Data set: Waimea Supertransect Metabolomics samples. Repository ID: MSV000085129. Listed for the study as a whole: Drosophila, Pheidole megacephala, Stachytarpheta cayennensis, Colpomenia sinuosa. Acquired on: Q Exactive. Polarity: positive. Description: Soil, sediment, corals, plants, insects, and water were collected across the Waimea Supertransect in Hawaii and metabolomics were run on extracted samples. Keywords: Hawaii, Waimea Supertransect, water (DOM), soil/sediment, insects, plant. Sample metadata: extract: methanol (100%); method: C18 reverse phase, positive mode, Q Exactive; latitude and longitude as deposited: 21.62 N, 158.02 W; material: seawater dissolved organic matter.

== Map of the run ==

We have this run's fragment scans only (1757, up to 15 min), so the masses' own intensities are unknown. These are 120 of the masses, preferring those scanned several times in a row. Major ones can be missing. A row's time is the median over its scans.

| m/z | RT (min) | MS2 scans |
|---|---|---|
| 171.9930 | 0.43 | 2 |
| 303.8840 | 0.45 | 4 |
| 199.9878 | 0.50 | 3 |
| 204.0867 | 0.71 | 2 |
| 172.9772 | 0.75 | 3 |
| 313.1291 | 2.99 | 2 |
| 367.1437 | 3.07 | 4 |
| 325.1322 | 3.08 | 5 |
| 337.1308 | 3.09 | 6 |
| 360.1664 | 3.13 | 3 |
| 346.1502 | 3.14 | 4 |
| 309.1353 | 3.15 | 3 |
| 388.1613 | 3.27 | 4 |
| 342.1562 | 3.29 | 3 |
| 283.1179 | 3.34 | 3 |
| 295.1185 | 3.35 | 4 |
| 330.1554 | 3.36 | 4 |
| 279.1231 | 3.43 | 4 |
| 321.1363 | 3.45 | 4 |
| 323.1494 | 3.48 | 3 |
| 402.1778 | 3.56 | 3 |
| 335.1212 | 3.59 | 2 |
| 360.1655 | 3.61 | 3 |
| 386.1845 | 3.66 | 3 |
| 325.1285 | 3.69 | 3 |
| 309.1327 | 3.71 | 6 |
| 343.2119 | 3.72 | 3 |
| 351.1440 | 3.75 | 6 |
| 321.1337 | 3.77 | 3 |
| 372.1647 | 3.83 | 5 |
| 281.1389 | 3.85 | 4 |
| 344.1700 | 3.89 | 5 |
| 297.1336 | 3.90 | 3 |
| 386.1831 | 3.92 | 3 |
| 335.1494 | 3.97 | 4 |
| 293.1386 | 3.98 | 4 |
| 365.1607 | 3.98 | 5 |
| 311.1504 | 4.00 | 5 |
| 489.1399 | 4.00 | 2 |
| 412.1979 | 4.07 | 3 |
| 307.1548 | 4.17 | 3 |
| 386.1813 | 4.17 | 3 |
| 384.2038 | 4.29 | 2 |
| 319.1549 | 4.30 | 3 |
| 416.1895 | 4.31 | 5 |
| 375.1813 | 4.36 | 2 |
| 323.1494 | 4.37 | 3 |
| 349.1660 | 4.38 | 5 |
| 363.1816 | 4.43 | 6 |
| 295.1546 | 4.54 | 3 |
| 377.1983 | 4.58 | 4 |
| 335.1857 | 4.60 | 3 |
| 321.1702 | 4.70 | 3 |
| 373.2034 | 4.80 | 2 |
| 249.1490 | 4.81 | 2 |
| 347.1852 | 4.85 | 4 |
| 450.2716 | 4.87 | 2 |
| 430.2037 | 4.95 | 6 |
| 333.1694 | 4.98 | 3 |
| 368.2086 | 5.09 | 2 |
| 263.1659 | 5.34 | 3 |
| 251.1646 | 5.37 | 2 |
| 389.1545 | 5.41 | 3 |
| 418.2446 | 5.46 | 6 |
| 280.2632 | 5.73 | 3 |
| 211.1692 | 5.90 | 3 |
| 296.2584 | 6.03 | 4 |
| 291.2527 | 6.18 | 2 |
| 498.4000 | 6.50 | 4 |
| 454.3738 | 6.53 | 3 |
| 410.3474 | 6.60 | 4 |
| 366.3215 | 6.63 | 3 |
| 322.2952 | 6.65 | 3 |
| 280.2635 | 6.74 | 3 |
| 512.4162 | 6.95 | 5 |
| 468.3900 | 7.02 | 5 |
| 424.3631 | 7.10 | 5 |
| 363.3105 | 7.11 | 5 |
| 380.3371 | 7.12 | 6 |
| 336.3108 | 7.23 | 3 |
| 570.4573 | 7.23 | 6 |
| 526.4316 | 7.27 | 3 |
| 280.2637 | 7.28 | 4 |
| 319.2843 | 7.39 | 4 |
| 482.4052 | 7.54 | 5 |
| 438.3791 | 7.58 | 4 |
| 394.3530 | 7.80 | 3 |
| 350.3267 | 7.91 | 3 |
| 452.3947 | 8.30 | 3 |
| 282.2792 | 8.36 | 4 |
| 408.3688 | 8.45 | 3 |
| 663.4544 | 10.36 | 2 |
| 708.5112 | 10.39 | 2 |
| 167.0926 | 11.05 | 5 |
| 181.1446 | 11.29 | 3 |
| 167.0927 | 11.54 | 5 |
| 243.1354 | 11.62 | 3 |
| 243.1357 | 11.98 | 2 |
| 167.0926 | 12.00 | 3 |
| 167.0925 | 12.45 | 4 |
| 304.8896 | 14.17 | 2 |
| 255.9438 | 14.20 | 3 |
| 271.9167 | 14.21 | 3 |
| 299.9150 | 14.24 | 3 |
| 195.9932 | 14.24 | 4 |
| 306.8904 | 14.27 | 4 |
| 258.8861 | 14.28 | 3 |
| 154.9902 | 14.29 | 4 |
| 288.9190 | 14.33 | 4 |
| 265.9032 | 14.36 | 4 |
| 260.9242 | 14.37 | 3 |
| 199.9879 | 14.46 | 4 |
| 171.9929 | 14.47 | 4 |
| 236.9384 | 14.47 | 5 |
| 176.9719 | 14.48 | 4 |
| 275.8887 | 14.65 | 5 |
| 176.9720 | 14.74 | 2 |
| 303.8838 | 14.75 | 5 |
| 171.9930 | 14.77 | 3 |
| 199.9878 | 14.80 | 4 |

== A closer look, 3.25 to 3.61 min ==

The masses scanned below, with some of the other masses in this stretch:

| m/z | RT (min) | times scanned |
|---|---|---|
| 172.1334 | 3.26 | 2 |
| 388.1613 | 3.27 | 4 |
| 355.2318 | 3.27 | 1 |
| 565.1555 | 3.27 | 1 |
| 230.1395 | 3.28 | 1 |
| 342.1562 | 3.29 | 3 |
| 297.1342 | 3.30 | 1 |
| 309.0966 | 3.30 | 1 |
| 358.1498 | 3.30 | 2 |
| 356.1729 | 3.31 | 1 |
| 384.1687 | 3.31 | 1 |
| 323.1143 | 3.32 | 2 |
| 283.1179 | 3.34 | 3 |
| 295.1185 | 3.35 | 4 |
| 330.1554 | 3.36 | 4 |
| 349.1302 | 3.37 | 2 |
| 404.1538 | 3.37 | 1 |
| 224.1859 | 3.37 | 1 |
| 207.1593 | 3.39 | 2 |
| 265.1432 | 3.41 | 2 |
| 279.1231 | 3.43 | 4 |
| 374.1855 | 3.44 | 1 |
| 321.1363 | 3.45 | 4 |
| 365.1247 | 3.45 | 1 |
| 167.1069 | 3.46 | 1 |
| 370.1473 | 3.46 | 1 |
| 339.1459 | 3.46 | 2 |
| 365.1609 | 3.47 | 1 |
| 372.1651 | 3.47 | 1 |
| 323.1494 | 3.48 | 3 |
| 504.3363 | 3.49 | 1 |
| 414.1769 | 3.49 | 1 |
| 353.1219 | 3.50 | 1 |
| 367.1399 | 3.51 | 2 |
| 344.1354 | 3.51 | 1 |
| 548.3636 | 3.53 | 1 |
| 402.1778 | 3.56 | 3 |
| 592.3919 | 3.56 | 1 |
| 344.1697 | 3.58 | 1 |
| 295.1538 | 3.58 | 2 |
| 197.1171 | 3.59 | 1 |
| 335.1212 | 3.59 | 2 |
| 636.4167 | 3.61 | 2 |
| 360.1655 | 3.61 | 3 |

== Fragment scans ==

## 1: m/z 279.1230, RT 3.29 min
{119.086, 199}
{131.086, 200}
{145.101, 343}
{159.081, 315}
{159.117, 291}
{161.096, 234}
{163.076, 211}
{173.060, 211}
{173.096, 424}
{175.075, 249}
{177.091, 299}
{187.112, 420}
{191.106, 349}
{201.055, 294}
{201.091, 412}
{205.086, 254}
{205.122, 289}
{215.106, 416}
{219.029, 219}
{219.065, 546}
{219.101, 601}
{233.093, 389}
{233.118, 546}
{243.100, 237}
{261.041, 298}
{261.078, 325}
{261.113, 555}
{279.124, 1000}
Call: Assigned ions: 261.113 C15H17O4+, 233.118 C14H17O3+. Ion formula C15H19O5+; adduct and structure open.

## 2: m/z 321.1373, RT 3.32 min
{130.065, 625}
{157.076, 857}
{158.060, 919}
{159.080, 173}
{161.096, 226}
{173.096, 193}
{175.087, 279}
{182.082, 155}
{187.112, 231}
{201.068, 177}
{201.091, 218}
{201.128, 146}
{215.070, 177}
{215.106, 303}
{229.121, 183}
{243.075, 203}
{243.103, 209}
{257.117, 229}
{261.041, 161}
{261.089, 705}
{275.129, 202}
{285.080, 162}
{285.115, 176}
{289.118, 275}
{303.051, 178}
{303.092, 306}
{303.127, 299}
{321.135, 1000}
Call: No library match. No confident formula. Mass differences fit H2O to 303.127. Small ions: 157.076 C10H9N2+, 130.065 C9H8N+. Often a marker: 130.065 (indole methylene); isomers are possible.

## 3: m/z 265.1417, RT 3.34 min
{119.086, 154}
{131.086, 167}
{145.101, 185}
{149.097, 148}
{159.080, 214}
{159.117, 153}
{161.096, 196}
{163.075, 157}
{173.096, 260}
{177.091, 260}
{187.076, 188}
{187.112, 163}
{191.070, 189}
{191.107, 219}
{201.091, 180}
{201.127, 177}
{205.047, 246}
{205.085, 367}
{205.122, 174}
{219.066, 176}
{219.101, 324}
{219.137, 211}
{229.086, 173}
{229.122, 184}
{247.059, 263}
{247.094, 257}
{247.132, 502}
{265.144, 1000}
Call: Ion formula C15H21O4+; adduct and structure open.

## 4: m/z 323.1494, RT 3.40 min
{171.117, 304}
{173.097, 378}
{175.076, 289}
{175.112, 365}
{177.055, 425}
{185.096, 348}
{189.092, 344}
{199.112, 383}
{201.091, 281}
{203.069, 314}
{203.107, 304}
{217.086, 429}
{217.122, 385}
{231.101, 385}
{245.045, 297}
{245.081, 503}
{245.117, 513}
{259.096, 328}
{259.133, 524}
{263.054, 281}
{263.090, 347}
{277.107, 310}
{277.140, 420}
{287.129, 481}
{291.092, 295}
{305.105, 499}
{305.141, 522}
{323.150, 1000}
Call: Peaks explained: 305.141 C17H21O5+, 287.129 C17H19O4+, 259.133 C16H19O3+, 245.081 C14H13O4+. Ion C17H23O6+, likely [M+H]+ of C17H22O6; structure open.

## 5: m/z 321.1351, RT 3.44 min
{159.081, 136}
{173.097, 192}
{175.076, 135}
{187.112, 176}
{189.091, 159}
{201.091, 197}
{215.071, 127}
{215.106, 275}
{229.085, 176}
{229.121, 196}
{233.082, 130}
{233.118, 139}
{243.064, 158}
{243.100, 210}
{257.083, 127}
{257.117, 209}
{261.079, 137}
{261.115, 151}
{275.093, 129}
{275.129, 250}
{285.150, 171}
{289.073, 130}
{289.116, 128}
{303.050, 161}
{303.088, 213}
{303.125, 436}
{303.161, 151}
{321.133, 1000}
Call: Best ion formula, uncertain: C17H21O6+. This scan alone may not settle the call.

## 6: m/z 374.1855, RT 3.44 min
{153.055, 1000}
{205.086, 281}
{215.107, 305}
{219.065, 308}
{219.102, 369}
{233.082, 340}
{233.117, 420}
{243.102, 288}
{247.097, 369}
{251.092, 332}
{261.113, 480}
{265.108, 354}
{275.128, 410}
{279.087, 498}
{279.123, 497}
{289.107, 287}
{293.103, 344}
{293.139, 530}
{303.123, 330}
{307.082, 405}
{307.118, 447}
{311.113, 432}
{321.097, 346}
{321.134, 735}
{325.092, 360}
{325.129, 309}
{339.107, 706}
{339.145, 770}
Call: Reads as metal adduct ion.

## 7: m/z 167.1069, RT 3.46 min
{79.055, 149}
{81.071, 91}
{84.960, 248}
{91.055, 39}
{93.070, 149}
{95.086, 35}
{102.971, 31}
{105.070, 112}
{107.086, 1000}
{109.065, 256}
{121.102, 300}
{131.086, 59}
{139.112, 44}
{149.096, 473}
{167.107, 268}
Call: Ion formula C10H15O2+; adduct and structure open. Possibly formed in the source.

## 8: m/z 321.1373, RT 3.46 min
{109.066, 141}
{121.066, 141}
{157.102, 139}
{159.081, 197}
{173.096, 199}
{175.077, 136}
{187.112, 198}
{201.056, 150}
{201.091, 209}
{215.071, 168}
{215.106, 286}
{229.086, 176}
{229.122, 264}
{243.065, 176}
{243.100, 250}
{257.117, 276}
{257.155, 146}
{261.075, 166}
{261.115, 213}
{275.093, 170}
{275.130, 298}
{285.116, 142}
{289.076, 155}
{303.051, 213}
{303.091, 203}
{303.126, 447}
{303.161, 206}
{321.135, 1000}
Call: Reads as calcium adduct ion (CaC14H26O4Na+).

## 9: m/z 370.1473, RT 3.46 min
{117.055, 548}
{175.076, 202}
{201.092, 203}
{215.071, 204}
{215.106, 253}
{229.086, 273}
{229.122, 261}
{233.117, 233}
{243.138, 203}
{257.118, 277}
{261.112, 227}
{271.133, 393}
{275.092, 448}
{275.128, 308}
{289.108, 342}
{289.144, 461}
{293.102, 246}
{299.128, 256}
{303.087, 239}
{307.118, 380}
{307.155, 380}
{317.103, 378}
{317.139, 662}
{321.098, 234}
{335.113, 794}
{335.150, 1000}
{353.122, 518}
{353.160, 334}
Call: Peaks explained: 335.113 C17H19O7+, 307.118 C16H19O6+, 275.092 C15H15O5+, 117.055 C5H9O3+. Ion C17H24NO8+, likely [M+NH4]+ of C17H20O8; structure open.

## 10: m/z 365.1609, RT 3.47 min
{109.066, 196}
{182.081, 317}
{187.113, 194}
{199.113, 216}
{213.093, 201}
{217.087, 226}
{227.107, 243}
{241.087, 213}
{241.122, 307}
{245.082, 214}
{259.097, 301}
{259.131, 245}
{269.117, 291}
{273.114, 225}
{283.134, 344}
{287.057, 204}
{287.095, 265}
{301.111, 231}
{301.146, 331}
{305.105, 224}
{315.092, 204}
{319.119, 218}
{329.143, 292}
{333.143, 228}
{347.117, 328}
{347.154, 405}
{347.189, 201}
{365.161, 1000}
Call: Assigned ions: 301.146 C18H21O4+, 283.134 C18H19O3+. Ion C19H25O7+, likely [M+H]+ of C19H24O7; structure open.

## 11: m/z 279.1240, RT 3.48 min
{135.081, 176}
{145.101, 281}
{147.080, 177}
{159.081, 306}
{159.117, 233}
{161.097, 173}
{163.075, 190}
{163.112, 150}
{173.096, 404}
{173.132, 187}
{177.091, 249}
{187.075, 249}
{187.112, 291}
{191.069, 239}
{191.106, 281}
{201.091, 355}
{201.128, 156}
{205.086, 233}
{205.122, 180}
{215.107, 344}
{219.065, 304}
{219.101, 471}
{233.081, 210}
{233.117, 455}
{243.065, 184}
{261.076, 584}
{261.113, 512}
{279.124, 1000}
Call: Ion C15H19O5+, likely [M+H]+ of C15H18O5; structure open.

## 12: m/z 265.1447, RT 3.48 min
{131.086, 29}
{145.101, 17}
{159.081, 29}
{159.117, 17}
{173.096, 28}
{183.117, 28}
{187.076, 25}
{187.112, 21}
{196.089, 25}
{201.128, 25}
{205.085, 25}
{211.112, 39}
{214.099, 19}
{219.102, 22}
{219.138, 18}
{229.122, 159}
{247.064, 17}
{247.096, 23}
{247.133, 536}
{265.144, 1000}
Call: Ion formula C15H21O4+; adduct and structure open.

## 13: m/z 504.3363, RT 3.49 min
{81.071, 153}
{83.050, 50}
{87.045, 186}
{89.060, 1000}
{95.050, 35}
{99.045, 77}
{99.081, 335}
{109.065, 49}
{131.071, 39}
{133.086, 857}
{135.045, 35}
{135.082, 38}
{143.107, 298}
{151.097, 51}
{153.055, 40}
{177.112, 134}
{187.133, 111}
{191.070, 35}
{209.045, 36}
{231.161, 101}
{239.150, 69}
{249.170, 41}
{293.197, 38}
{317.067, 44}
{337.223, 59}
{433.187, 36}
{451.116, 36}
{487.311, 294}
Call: Ion C22H50NO11+, likely [M+NH4]+ of C22H46O11; structure open. Likely class: Organooxygen compounds.

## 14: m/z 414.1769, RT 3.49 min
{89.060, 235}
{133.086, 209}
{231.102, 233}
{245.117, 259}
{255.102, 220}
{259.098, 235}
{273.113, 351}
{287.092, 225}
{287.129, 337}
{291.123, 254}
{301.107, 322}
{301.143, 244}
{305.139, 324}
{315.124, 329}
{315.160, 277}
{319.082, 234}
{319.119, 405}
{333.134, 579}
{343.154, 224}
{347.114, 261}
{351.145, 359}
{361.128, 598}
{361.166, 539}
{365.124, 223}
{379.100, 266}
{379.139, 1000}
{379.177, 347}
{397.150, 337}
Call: Ion C19H28NO9+, likely [M+NH4]+ of C19H24O9; structure open.

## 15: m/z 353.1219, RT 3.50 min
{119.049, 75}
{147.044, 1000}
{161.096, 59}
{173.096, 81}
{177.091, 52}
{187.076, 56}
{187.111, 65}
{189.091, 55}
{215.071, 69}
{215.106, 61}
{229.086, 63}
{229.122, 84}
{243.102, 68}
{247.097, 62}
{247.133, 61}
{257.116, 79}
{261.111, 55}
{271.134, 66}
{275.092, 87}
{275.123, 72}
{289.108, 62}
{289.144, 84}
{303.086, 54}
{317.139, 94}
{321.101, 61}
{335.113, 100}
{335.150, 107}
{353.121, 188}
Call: Appears at about the same time as scan 9, and together they fit one molecule, C17H20O8, as [M+NH4]+ there and [M+H]+ here. So this ion is probably C17H21O8+.

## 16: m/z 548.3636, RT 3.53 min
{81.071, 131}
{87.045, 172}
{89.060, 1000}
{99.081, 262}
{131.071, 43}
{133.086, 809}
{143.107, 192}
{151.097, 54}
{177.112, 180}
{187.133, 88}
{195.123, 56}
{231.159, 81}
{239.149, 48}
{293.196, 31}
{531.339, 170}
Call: Ion C24H54NO12+, likely [M+NH4]+ of C24H50O12; structure open. Likely class: Organooxygen compounds.

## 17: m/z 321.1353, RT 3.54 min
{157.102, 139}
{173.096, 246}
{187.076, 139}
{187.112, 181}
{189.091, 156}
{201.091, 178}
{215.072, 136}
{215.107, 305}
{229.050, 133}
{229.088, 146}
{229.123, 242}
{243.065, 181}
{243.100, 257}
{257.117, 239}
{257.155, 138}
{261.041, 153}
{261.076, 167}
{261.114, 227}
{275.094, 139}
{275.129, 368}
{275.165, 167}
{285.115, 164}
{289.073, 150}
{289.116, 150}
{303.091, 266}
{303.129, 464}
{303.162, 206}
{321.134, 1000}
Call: Ion formula C17H21O6+; adduct and structure open. This scan alone may not settle the call.

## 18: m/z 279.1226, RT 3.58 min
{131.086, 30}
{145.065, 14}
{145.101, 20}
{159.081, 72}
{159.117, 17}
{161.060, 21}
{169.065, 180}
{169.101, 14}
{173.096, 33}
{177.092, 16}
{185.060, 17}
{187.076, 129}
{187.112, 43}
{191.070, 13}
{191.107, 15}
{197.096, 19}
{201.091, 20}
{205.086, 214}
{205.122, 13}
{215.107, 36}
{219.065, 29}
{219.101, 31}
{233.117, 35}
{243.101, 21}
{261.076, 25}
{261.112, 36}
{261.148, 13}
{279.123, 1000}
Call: Ion formula C15H19O5+; adduct and structure open.

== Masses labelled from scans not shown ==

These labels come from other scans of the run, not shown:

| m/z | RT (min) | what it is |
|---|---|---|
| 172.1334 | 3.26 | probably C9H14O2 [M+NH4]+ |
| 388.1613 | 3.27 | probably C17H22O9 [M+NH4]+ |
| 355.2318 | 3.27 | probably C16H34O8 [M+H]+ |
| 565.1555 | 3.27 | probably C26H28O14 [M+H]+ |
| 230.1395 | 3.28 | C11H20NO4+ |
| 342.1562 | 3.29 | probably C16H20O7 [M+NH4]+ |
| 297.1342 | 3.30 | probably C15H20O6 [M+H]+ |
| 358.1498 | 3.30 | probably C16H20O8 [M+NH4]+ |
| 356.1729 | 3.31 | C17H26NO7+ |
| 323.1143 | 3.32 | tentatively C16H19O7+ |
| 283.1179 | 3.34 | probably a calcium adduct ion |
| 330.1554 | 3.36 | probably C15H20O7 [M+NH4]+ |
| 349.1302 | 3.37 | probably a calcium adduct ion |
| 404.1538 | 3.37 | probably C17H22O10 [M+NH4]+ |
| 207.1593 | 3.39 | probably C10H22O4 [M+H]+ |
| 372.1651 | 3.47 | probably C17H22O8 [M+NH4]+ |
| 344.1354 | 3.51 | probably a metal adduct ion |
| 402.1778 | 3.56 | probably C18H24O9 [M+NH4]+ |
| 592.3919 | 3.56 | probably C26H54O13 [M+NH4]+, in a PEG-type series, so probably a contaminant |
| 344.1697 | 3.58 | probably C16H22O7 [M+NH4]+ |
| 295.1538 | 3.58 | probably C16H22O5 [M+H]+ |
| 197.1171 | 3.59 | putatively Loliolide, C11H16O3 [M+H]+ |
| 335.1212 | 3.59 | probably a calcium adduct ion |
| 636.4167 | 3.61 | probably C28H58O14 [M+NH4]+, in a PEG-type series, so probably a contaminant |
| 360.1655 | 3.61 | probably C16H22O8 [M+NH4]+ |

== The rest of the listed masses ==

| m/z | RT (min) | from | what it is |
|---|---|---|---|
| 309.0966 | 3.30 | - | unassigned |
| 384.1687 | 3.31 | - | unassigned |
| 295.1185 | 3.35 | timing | probably [M+H-H2O]+ of the molecule that gives 330.1554 (C15H20O7) |
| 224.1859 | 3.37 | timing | probably [M+NH4]+ of the molecule that gives 207.1593 (C10H22O4) |
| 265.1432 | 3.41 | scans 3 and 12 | C15H21O4+ |
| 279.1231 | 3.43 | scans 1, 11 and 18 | probably C15H18O5 [M+H]+ |
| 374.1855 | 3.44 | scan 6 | probably a metal adduct ion |
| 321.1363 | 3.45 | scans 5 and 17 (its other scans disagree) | tentatively C17H21O6+ |
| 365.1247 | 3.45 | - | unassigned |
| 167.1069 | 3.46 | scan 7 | C10H15O2+ |
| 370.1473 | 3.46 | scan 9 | probably C17H20O8 [M+NH4]+ |
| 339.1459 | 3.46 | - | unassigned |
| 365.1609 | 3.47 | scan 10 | probably C19H24O7 [M+H]+ |
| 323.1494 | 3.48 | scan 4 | probably C17H22O6 [M+H]+ |
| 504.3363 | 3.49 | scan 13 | probably C22H46O11 [M+NH4]+, in a PEG-type series, so probably a contaminant |
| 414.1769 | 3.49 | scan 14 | probably C19H24O9 [M+NH4]+ |
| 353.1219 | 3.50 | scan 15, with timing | probably [M+H]+ of the molecule that gives 370.1473 (C17H20O8) |
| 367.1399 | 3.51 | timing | probably [M+H-H2O]+ of the molecule that gives 402.1778 (C18H24O9) |
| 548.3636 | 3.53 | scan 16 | probably C24H50O12 [M+NH4]+, in a PEG-type series, so probably a contaminant |

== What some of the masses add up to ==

- At 3.36 min, 2 masses probably come from one molecule, C15H20O7: 330.1554 [M+NH4]+ and 295.1185 [M+H-H2O]+.
- At 3.39 min, 2 masses probably come from one molecule, C10H22O4: 207.1593 [M+H]+ and 224.1859 [M+NH4]+.
- At 3.46 min, 2 masses probably come from one molecule, C17H20O8: 370.1473 [M+NH4]+ and 353.1219 [M+H]+.
- At 3.56 min, 2 masses probably come from one molecule, C18H24O9: 402.1778 [M+NH4]+ and 367.1399 [M+H-H2O]+.